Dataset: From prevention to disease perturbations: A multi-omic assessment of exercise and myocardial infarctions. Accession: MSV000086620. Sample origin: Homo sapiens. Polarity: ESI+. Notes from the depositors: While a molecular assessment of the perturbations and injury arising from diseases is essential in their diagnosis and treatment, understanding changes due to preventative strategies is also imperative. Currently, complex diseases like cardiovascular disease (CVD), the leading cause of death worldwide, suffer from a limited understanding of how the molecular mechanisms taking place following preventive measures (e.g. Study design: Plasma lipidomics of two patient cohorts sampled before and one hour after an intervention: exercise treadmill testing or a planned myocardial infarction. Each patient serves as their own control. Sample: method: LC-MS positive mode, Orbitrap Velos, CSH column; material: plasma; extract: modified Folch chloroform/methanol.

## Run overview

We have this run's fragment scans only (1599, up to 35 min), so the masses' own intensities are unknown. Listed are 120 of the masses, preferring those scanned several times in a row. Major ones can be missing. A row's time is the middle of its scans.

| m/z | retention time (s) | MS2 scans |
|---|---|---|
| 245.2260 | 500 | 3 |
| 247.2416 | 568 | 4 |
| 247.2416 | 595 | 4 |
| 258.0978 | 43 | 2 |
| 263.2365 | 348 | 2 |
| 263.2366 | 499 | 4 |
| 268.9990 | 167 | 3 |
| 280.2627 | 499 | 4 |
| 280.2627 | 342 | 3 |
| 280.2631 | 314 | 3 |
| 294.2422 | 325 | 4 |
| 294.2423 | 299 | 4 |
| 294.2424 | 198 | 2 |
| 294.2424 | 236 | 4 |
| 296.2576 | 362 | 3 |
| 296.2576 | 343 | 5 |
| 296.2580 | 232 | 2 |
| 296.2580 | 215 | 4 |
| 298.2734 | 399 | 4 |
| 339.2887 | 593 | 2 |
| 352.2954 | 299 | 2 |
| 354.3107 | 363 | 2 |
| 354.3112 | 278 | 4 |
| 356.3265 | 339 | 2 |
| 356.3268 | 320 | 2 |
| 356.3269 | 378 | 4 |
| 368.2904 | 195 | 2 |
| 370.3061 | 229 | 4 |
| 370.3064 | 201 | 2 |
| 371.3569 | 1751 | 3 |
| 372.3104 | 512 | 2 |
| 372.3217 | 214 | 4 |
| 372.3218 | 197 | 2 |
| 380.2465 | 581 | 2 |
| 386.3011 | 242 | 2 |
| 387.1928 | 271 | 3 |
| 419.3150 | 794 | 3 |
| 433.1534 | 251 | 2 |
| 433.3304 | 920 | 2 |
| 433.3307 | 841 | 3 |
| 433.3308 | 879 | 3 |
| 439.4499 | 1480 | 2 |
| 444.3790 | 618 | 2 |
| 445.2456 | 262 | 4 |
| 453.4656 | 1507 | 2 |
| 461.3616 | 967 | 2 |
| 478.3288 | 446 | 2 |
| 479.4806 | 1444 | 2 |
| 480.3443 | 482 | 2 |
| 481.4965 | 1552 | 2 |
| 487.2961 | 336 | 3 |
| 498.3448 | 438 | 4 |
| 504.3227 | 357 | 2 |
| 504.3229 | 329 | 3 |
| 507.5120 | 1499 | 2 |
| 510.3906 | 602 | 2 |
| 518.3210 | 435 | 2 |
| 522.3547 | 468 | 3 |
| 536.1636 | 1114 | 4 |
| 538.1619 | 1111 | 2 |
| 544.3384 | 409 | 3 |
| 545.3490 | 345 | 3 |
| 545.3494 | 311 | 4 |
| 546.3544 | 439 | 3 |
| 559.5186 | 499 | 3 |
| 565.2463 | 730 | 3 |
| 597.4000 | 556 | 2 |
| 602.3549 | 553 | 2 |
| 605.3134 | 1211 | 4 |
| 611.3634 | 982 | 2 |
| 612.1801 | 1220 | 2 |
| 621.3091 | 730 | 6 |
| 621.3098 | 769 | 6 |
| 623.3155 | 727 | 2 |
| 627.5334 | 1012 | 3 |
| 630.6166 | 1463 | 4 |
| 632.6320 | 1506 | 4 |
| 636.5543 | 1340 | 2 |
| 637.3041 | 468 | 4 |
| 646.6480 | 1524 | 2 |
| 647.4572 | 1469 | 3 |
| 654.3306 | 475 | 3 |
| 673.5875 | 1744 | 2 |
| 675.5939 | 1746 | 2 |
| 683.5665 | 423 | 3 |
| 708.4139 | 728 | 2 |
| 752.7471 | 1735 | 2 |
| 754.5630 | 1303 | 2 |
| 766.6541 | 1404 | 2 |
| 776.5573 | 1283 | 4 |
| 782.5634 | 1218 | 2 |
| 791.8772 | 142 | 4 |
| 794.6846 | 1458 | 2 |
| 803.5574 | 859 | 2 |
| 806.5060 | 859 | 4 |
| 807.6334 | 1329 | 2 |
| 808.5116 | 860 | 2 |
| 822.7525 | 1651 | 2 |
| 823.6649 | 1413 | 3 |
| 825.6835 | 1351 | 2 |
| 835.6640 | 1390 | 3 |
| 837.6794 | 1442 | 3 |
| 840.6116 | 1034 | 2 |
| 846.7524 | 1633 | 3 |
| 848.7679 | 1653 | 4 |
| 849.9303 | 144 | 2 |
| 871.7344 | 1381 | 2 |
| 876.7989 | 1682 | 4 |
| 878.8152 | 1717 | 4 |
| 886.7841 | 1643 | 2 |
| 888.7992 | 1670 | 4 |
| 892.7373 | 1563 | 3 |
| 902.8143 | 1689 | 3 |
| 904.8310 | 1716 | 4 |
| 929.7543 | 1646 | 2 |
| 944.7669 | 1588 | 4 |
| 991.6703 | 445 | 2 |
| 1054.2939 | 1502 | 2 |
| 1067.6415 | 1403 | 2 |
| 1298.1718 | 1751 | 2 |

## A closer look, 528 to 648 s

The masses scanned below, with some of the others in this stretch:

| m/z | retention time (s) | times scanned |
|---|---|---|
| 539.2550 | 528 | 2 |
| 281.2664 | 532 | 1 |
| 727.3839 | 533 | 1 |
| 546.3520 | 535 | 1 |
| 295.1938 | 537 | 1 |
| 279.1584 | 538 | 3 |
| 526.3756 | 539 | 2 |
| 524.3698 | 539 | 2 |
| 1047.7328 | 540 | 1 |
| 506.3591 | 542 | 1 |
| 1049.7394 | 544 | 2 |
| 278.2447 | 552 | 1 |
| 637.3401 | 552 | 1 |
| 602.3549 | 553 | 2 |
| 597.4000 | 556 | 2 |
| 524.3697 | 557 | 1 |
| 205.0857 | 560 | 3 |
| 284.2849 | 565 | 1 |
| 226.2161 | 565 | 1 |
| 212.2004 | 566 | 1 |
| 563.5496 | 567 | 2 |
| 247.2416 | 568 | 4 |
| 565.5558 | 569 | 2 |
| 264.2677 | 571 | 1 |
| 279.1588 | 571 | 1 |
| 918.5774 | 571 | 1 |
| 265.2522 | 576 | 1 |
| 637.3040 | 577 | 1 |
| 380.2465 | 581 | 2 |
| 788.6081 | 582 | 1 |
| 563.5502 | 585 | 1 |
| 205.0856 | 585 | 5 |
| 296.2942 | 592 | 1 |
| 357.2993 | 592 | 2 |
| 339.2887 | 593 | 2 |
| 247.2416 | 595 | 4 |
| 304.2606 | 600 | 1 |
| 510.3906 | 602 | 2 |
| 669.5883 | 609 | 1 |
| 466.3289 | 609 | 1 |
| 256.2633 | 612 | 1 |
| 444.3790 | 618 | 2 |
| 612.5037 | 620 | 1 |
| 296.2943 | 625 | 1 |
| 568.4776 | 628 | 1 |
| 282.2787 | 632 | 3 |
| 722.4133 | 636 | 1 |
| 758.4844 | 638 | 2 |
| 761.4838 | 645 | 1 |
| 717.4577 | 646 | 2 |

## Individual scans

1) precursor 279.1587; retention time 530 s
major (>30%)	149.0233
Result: Likely formula C16H22O4 ([M+H]+, ion C16H23O4+). Estimated probability 0.99. Class: Benzene and substituted derivatives.
Peak assignments:
- 149.0233 C8H5O3+

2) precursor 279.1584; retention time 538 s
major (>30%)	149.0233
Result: Likely formula C16H22O4 ([M+H]+, ion C16H23O4+). Estimated probability 0.99.
Peak assignments:
- 149.0233 C8H5O3+

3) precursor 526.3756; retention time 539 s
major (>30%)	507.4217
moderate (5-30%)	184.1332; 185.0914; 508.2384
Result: Ion formula probably C26H55NO7P+. The selected precursor is its M+2 isotope peak.

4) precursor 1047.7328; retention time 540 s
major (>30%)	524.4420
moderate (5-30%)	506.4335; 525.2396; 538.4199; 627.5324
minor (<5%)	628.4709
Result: Composition C52H109N2O14P2+; not identified further. This scan alone may not settle the call. Some main peaks are unassigned, so the spectrum may be mixed.

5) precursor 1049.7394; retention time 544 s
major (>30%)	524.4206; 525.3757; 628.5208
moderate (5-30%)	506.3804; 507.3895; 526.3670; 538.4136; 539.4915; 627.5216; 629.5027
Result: Composition C52H109N2O14P2+; not identified further. The selected precursor is its M+2 isotope peak.

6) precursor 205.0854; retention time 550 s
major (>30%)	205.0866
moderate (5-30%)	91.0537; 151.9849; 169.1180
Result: Ion formula probably C12H13O3+.

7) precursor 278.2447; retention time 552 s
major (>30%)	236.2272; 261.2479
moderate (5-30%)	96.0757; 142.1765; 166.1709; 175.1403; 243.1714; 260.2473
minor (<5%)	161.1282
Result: Ion formula probably C16H33NNaO+. This ion alone may not settle the call. Some main peaks are unassigned, so the spectrum may be mixed.

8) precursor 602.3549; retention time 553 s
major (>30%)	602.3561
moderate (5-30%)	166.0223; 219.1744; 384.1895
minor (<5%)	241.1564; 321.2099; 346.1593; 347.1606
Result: [M+Na]+ of C34H49N3O5, probably Cn1c(=O)n(Cc2cc(C(C)(C)C)c(O)c(C(C)(C)C)c2)c(=O)n(Cc2cc(C(C)(C)C)c(O)c(C(C)(C)C)c2)c1=O. Estimated probability 0.77.
Chance of each structure for C34H49N3O5 [M+Na]+:
- Cn1c(=O)n(Cc2cc(C(C)(C)C)c(O)c(C(C)(C)C)c2)c(=O)n(Cc2cc(C(C)(C)C)c(O)c(C(C)(C)C)c2)c1=O (77%)
- something else (23%)
Peak assignments:
- 166.0223 C4H5N3NaO3+
- 219.1744 C15H23O+ from *Cc1cc(C(C)(C)C)c(O)c(C(C)(C)C)c1
- 241.1564 C15H22NaO+
- 384.1895 C19H27N3NaO4+
- 602.3561 precursor

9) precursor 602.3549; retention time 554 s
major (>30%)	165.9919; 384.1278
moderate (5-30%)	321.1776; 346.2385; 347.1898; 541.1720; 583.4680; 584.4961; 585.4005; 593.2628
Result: Composition C34H49N3NaO5+; not identified further. This scan alone may not settle the call.

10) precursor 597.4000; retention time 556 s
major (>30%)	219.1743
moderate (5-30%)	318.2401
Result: Comes out with scan 8, and together they fit one molecule, C34H49N3O5, as [M+Na]+ there and [M+NH4]+ here. [M+NH4]+ of C34H49N3O5, probably Cn1c(=O)n(Cc2cc(C(C)(C)C)c(O)c(C(C)(C)C)c2)c(=O)n(Cc2cc(C(C)(C)C)c(O)c(C(C)(C)C)c2)c1=O. This ion alone may not settle the call. Estimated probability 0.73.
Peak assignments:
- 219.1743 C15H23O+ from *Cc1cc(C(C)(C)C)c(O)c(C(C)(C)C)c1

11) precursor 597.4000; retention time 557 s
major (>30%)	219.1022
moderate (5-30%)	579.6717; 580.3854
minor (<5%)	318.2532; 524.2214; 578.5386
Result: Comes out with scan 8, and together they fit one molecule, C34H49N3O5, as [M+Na]+ there and [M+NH4]+ here. [M+NH4]+ of C34H49N3O5, probably Cn1c(=O)n(Cc2cc(C(C)(C)C)c(O)c(C(C)(C)C)c2)c(=O)n(Cc2cc(C(C)(C)C)c(O)c(C(C)(C)C)c2)c1=O. Estimated probability 0.72. Class: Benzene and substituted derivatives. This ion alone may not settle the call.
Peak assignments:
- 219.1022 C13H15O3+
- 318.2532 C19H32N3O+

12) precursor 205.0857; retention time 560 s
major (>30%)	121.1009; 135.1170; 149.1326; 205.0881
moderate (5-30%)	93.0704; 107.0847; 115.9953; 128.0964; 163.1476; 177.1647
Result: Composition C12H13O3+; not identified further. This scan alone may not settle the call.

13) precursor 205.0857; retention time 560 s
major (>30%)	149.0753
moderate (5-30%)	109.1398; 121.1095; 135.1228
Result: Composition C12H13O3+; not identified further. This scan alone may not settle the call. Some main peaks are unassigned, so the spectrum may be mixed.

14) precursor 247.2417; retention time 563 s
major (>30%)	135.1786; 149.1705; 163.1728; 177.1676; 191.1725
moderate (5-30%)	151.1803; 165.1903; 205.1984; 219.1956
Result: Ion formula probably C18H31+. This scan alone may not settle the call. Some main peaks are unassigned, so the spectrum may be mixed.

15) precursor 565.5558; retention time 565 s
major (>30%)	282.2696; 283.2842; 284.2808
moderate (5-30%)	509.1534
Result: Ion formula probably C36H71N2O2+. The selected precursor is its M+2 isotope peak.

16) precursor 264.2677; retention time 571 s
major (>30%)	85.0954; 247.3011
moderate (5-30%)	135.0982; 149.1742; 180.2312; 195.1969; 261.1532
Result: Ion formula probably C18H34N+. This scan alone may not settle the call. Some main peaks are unassigned, so the spectrum may be mixed.

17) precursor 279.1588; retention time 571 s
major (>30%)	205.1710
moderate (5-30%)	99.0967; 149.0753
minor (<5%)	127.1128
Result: Composition C16H23O4+; not identified further. This scan alone may not settle the call. Some main peaks are unassigned, so the spectrum may be mixed.

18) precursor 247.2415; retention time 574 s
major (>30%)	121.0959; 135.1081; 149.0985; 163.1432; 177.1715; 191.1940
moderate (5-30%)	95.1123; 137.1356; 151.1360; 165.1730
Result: Composition C18H31+; not identified further. This scan alone may not settle the call. Some main peaks are unassigned, so the spectrum may be mixed.

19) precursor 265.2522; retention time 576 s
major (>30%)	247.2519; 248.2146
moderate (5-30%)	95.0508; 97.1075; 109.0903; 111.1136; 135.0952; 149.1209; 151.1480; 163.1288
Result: Ion formula probably C18H33O+. This scan alone may not settle the call.

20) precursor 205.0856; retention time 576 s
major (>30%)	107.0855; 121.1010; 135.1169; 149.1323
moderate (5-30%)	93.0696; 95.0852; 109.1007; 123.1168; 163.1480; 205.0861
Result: Composition C12H13O3+; not identified further.

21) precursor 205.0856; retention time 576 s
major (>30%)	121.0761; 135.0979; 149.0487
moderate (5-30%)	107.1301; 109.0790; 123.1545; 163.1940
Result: Composition C12H13O3+; not identified further. This scan alone may not settle the call. Some main peaks are unassigned, so the spectrum may be mixed.

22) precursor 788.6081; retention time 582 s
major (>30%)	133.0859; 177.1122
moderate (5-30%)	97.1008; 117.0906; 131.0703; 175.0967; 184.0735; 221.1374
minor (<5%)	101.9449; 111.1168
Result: [M+NH4]+ of C40H82O13; a weak lead is CCCCCCCCCCCCCCCCOCCOCCOCCOCCOCCOCCOCCOCCOCCOCCOCCOCCO or something close to it. Estimated probability 0.55. Class: Organooxygen compounds.
Peak assignments:
- 97.1008 C7H13+
- 111.1168 C8H15+
- 117.0906 C6H13O2+
- 131.0703 C6H11O3+
- 133.0859 C6H13O3+
- 175.0967 C8H15O4+
- 177.1122 C8H17O4+
- 221.1374 C10H21O5+

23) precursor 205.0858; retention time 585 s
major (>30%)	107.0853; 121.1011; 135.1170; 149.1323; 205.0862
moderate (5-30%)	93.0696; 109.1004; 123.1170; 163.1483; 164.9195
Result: Ion formula probably C12H13O3+. This scan alone may not settle the call.

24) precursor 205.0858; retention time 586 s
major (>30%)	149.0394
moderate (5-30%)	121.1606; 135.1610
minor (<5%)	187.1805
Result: Likely formula C12H12O3 ([M+H]+, ion C12H13O3+).

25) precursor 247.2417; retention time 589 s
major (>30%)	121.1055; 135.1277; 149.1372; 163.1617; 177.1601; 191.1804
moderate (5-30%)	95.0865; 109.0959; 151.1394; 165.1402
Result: Ion formula probably C18H31+. Some main peaks are unassigned, so the spectrum may be mixed.

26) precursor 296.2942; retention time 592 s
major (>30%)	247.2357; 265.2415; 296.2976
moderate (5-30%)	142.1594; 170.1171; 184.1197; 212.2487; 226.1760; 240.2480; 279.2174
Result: Fragments with one fitting formula: 142.1594 C9H20N+. Formula: undetermined. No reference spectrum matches.

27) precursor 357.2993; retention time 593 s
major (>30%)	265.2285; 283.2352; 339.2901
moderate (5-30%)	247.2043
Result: Ion formula probably C21H41O4+. Some main peaks are unassigned, so the spectrum may be mixed.

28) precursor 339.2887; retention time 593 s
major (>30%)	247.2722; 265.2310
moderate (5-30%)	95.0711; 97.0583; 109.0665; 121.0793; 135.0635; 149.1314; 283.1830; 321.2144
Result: Composition C21H39O3+; not identified further. This scan alone may not settle the call. Some main peaks are unassigned, so the spectrum may be mixed.

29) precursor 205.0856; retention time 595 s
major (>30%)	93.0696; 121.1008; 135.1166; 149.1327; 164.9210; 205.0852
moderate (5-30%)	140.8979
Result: Composition C12H13O3+; not identified further. This scan alone may not settle the call.

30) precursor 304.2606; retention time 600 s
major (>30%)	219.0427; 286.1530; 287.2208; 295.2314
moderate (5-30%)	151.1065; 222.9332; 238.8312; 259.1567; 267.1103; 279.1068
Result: Composition C18H35NNaO+; not identified further. This ion alone may not settle the call.

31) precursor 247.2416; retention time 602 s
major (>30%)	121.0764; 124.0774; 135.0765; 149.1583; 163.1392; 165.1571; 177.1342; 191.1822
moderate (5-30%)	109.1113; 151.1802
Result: Composition C18H31+; not identified further. This scan alone may not settle the call. Some main peaks are unassigned, so the spectrum may be mixed.

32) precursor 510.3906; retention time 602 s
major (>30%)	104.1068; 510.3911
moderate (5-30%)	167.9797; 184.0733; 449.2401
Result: A weak lead: LPC O-18:0, C26H56NO6P, [M+H]+. Estimated probability 0.68.
Peak assignments:
- 104.1068 C5H14NO+
- 184.0733 C5H15NO4P+
- 510.3911 precursor

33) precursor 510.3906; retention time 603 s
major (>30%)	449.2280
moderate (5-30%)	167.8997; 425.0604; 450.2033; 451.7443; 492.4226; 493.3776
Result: Ion formula probably C26H57NO6P+. Some main peaks are unassigned, so the spectrum may be mixed.

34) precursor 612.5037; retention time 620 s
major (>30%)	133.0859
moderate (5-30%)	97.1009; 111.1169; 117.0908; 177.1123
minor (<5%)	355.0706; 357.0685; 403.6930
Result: Fragments with one fitting formula: 133.0859 C6H13O3+, 117.0908 C6H13O2+, 111.1169 C8H15+, 97.1009 C7H13+. Possible markers: 133.0859 (polyethylene glycol unit). Formula: undetermined. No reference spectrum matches.

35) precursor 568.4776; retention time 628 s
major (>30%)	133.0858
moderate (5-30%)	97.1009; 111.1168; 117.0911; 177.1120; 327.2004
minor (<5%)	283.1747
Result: [M+NH4]+ of C30H62O8; a weak lead is CCCCCCCCCCCCCCCCOCCOCCOCCOCCOCCOCCOCCO or something close to it. Estimated probability 0.64. Class: Organooxygen compounds.
Peak assignments:
- 97.1009 C7H13+
- 111.1168 C8H15+
- 117.0911 C6H13O2+
- 283.1747 C12H27O7+
- 327.2004 C14H31O8+

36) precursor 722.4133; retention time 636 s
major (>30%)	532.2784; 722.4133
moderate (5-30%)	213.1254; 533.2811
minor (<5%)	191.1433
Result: [M+Na]+ of C42H57N3O6; best candidate, uncertain: Antioxidant TH-1790, Cc1cc(C(C)(C)C)c(O)c(C)c1Cn1c(=O)n(Cc2c(C)cc(C(C)(C)C)c(O)c2C)c(=O)n(Cc2c(C)cc(C(C)(C)C)c(O)c2C)c1=O. Estimated probability 0.57. Class: Benzene and substituted derivatives.
Chance of each structure for C42H57N3O6 [M+Na]+:
- Antioxidant TH-1790, Cc1cc(C(C)(C)C)c(O)c(C)c1Cn1c(=O)n(Cc2c(C)cc(C(C)(C)C)c(O)c2C)c(=O)n(Cc2c(C)cc(C(C)(C)C)c(O)c2C)c1=O (57%)
- CCc1cc(Cn2c(=O)n(Cc3cc(CC)c(O)c(C(C)(C)C)c3)c(=O)n(Cc3cc(CC)c(O)c(C(C)(C)C)c3)c2=O)cc(C(C)(C)C)c1O (4%)
- CC(C)c1cc(Cn2c(=O)n(Cc3cc(C(C)C)c(O)c(C(C)C)c3)c(=O)n(Cc3cc(C(C)C)c(O)c(C(C)C)c3)c2=O)cc(C(C)C)c1O (4%)
- something else (35%)
Peak assignments:
- 191.1433 C13H19O+
- 213.1254 C13H18NaO+
- 722.4133 precursor

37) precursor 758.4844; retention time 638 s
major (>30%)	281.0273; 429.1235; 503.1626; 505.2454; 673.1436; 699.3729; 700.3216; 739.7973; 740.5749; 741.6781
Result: Ion formula probably C44H64N5O6+. This ion alone may not settle the call. Some main peaks are unassigned, so the spectrum may be mixed.

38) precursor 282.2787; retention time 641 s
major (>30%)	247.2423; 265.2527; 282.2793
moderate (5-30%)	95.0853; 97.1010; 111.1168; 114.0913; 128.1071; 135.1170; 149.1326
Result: A weak lead: FA 18:1 amide, C18H35NO, [M+H]+. Estimated probability 0.61.
Peak assignments:
- 95.0853 C7H11+
- 97.1010 C7H13+
- 111.1168 C8H15+
- 114.0913 C6H12NO+
- 128.1071 C7H14NO+
- 135.1170 C10H15+
- 149.1326 C11H17+
- 247.2423 C18H31+ loss of H2O + NH3
- 265.2527 C18H33O+ loss of NH3
- 282.2793 precursor

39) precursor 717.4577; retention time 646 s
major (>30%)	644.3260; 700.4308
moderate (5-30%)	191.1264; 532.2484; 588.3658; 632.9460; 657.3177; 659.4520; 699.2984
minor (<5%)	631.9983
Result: [M+NH4]+ of C42H57N3O6, probably Antioxidant TH-1790, Cc1cc(C(C)(C)C)c(O)c(C)c1Cn1c(=O)n(Cc2c(C)cc(C(C)(C)C)c(O)c2C)c(=O)n(Cc2c(C)cc(C(C)(C)C)c(O)c2C)c1=O. This scan alone may not settle the call. Estimated probability 0.76.
Chance of each structure for C42H57N3O6 [M+NH4]+:
- Antioxidant TH-1790, Cc1cc(C(C)(C)C)c(O)c(C)c1Cn1c(=O)n(Cc2c(C)cc(C(C)(C)C)c(O)c2C)c(=O)n(Cc2c(C)cc(C(C)(C)C)c(O)c2C)c1=O (76%)
- something else (24%)
Peak assignments:
- 659.4520 C40H59N4O4+ loss of C2H2O2
- 700.4308 C42H58N3O6+ loss of NH3

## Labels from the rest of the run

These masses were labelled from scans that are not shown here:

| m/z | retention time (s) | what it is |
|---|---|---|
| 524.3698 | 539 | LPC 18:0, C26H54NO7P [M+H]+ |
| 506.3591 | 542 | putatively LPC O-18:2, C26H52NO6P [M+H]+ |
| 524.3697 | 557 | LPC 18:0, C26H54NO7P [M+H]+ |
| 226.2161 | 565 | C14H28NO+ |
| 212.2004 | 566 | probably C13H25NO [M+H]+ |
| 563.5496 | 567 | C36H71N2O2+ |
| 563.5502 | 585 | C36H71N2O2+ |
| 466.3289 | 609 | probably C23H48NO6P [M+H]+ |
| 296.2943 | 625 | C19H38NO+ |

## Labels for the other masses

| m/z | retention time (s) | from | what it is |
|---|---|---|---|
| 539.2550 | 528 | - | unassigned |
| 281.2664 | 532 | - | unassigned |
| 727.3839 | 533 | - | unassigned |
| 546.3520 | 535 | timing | probably [M+Na]+ of the molecule that gives 524.3698 (LPC 18:0) |
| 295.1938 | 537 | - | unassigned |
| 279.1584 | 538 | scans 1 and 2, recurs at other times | probably C16H22O4 [M+H]+ (perhaps background, or a peak's tail) |
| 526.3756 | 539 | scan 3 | perhaps an isotope peak of C26H55NO7P+ |
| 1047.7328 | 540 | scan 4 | probably C52H109N2O14P2+ (the spectrum may be mixed) |
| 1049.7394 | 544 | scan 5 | perhaps an isotope peak of C52H109N2O14P2+ |
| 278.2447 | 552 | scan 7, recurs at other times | tentatively C16H33NNaO+ (the spectrum may be mixed) (perhaps background, or a peak's tail) |
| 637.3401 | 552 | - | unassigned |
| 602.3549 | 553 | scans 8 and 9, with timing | probably [M+Na]+ of the molecule that gives 597.4000 (C34H49N3O5), usually a lab contaminant |
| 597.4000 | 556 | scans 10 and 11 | likely Cn1c(=O)n(Cc2cc(C(C)(C)C)c(O)c(C(C)(C)C)c2)c(=O)n(Cc2cc(C(C)(C)C)c(O)c(C(C)(C)C)c2)c1=O, C34H49N3O5 [M+NH4]+, usually a lab contaminant |
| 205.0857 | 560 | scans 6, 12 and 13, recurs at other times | tentatively C12H13O3+ (perhaps background, or a peak's tail) |
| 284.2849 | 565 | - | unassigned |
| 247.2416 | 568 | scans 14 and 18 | tentatively C18H31+ (the spectrum may be mixed) |
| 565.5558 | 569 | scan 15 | perhaps an isotope peak of C36H71N2O2+ |
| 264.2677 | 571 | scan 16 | tentatively C18H34N+ (the spectrum may be mixed) |
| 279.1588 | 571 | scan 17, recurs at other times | probably C16H23O4+ (the spectrum may be mixed) (perhaps background, or a peak's tail) |
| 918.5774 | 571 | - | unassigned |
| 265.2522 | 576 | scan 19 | tentatively C18H33O+ |
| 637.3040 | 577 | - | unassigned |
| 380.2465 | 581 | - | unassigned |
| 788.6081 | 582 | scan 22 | tentatively CCCCCCCCCCCCCCCCOCCOCCOCCOCCOCCOCCOCCOCCOCCOCCOCCOCCO or an isomer, C40H82O13 [M+NH4]+, usually a lab contaminant |
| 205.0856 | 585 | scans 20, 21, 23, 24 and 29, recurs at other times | probably C12H12O3 [M+H]+ (perhaps background, or a peak's tail) |
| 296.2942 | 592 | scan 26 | unassigned |
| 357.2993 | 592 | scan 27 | tentatively C21H41O4+ (the spectrum may be mixed) |
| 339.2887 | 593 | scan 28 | probably C21H39O3+ (the spectrum may be mixed) |
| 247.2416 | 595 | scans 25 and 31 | tentatively C18H31+ (the spectrum may be mixed) |
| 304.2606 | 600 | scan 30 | probably C18H35NNaO+ |
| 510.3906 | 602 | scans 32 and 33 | tentatively LPC O-18:0, C26H56NO6P [M+H]+ |
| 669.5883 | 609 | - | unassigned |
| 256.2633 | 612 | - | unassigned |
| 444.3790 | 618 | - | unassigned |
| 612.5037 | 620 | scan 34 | unassigned |
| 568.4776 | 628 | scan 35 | tentatively CCCCCCCCCCCCCCCCOCCOCCOCCOCCOCCOCCOCCO or an isomer, C30H62O8 [M+NH4]+, usually a lab contaminant |
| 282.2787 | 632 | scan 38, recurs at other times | tentatively FA 18:1 amide, C18H35NO [M+H]+, usually a lab contaminant (perhaps background, or a peak's tail) |
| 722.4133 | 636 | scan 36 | tentatively Antioxidant TH-1790, C42H57N3O6 [M+Na]+, usually a lab contaminant |
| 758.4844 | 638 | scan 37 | tentatively C44H64N5O6+ (the spectrum may be mixed) |
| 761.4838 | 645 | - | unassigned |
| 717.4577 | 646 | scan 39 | likely Antioxidant TH-1790, C42H57N3O6 [M+NH4]+, usually a lab contaminant |

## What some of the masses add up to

- At 539 s, 2 masses probably come from one molecule, LPC 18:0 (C26H54NO7P): 524.3698 [M+H]+ and 546.3520 [M+Na]+.
- At 556 s, 2 masses probably come from one molecule, likely Cn1c(=O)n(Cc2cc(C(C)(C)C)c(O)c(C(C)(C)C)c2)c(=O)n(Cc2cc(C(C)(C)C)c(O)c(C(C)(C)C)c2)c1=O (C34H49N3O5), usually a lab contaminant: 597.4000 [M+NH4]+ and 602.3549 [M+Na]+.